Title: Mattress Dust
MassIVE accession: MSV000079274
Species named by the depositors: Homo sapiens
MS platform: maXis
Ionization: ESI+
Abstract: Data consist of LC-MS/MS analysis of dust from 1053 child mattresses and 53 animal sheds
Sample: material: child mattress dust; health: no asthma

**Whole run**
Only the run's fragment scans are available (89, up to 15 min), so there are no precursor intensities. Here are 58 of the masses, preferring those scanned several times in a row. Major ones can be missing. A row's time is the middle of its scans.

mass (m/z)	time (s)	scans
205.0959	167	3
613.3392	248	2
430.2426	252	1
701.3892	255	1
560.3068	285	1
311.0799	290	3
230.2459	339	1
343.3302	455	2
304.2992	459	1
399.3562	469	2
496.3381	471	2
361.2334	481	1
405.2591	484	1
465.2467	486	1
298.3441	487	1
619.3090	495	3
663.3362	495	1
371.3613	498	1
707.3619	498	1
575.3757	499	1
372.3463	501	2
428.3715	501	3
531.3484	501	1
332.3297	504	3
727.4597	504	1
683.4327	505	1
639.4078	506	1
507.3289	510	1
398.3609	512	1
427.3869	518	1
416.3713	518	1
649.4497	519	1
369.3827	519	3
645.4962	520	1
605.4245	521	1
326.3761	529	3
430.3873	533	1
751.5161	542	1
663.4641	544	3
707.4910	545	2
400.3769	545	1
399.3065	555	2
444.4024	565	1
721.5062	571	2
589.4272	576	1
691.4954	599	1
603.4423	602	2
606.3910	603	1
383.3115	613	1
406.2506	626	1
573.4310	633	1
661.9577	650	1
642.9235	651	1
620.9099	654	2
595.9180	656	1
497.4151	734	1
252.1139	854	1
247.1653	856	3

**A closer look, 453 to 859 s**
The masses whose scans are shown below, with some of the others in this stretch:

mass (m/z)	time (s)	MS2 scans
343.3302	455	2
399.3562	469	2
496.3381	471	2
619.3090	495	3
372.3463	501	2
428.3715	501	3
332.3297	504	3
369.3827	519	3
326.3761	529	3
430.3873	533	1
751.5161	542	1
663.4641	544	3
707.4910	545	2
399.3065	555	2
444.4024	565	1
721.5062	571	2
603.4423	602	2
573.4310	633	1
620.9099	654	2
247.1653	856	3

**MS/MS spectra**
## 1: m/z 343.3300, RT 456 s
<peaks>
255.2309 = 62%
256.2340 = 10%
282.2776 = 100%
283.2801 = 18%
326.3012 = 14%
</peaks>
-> C20H43N2O2+; most likely C20H42N2O2 as [M+H]+. No structure assigned.
Peak assignments: 282.2776: C18H36NO+ (C2H7NO lost); 255.2309: C16H31O2+ (C4H12N2 lost)

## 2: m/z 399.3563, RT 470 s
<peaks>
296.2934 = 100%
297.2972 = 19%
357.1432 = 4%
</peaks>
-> Likely pendecamaine, CCCCCCCCCCCCCCCC(=O)NCCC[N+](C)(C)CC(=O)[O-] or a close isomer (C23H46N2O3, [M+H]+). Likely class: Carboxylic acids and derivatives.
Peak assignments: 296.2934: C19H38NO+

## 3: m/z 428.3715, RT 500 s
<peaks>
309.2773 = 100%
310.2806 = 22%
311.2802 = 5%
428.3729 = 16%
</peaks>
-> C25H50NO4+; most likely C25H50NO4 as [M]+. No structure assigned.
Peak assignments: 428.3729: C25H50NO4+ (precursor); 309.2773: C20H37O2+
Structure candidates for C25H50NO4 [M]+, most likely first: CCCCCCCCC=CCCCCCCCC(=O)OCC[N+](C)(CCO)CCO (0.38); not listed (0.62)

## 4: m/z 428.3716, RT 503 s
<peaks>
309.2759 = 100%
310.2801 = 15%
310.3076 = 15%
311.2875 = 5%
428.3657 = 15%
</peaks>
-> C25H50NO4+; most likely C25H50NO4 as [M]+. No structure assigned.
Peak assignments: 310.3076: C20H40NO+; 309.2759: C20H37O2+
Structure candidates for C25H50NO4 [M]+, most likely first: CCCCCCCCC=CCCCCCCCC(=O)OCC[N+](C)(CCO)CCO (0.38); not listed (0.62)

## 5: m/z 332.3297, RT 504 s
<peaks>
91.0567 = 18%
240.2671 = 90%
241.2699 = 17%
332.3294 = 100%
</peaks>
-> Tentatively dodecyl-[(4-ethylphenyl)methyl]-dimethylazanium, CCCCCCCCCCCC[N+](C)(C)Cc1ccc(CC)cc1 or a related isomer (C23H42N, [M]+). A better scan would help confirm this.
Peak assignments: 332.3294: C23H42N+ (precursor); 240.2671: C16H34N+ (C7H8 lost)

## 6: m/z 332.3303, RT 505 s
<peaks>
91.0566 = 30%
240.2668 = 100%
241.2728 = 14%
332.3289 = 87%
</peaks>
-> Tentatively dodecyl-[(4-ethylphenyl)methyl]-dimethylazanium, CCCCCCCCCCCC[N+](C)(C)Cc1ccc(CC)cc1 or a related isomer (C23H42N, [M]+). A better scan would help confirm this.
Peak assignments: 332.3289: C23H42N+ (precursor); 240.2668: C16H34N+ (C7H8 lost)

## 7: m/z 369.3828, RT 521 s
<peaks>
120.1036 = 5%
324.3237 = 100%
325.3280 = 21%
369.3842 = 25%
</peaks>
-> C23H49N2O+; most likely C23H48N2O as [M+H]+. No structure assigned.
Peak assignments: 369.3842: C23H49N2O+ (precursor); 324.3237: C21H42NO+ (C2H7N lost)
Structure candidates for C23H48N2O [M+H]+, most likely first: Stearamidopropyl dimethylamine, CCCCCCCCCCCCCCCCCC(=O)NCCCN(C)C (0.39); N-[3-(dimethylamino)propyl]-16-methylheptadecanamide, CC(C)CCCCCCCCCCCCCCC(=O)NCCCN(C)C (0.21); N-[1-(dimethylamino)propan-2-yl]octadecanamide, CCCCCCCCCCCCCCCCCC(=O)NC(C)CN(C)C (0.04); not listed (0.36)

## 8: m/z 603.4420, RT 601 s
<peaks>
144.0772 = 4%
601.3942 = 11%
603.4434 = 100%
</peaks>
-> Best ion formula, uncertain: C31H64NaO9+. A better scan would help confirm this.

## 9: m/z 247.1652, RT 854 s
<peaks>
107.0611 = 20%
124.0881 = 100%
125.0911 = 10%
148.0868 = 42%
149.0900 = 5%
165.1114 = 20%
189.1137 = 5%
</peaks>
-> Best ion formula, uncertain: C12H19N6+.
Peak assignments: 189.1137: C10H13N4+ (C2H6N2 lost); 165.1114: C8H13N4+ (C4H6N2 lost); 148.0868: C8H10N3+ (C4H9N3 lost); 124.0881: C6H10N3+; 107.0611: C6H7N2+

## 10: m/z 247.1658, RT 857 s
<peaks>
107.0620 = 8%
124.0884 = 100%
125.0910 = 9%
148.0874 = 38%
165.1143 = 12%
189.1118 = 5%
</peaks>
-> Best ion formula, uncertain: C12H19N6+.
Peak assignments: 189.1118: C10H13N4+ (C2H6N2 lost); 165.1143: C8H13N4+ (C4H6N2 lost); 148.0874: C8H10N3+ (C4H9N3 lost); 124.0884: C6H10N3+; 107.0620: C6H7N2+

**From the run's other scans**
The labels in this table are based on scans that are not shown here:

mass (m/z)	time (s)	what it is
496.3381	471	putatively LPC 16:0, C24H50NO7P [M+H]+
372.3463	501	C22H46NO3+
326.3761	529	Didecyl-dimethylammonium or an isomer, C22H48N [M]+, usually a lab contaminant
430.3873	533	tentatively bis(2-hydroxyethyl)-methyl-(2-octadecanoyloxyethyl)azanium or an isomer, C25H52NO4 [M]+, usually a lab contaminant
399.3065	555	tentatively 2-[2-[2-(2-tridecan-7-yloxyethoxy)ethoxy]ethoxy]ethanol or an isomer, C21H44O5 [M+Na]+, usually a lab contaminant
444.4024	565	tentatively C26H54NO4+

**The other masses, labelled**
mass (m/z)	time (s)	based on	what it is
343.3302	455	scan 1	probably C20H42N2O2 [M+H]+
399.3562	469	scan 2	likely pendecamaine or an isomer, C23H46N2O3 [M+H]+, usually a lab contaminant
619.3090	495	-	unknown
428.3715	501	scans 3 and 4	probably C25H50NO4 [M]+
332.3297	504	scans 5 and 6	tentatively dodecyl-[(4-ethylphenyl)methyl]-dimethylazanium or an isomer, C23H42N [M]+, usually a lab contaminant
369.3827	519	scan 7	probably C23H48N2O [M+H]+
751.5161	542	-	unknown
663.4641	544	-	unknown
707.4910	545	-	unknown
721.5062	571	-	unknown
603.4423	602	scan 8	tentatively C31H64NaO9+
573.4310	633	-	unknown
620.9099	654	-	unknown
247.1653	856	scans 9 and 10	tentatively C12H19N6+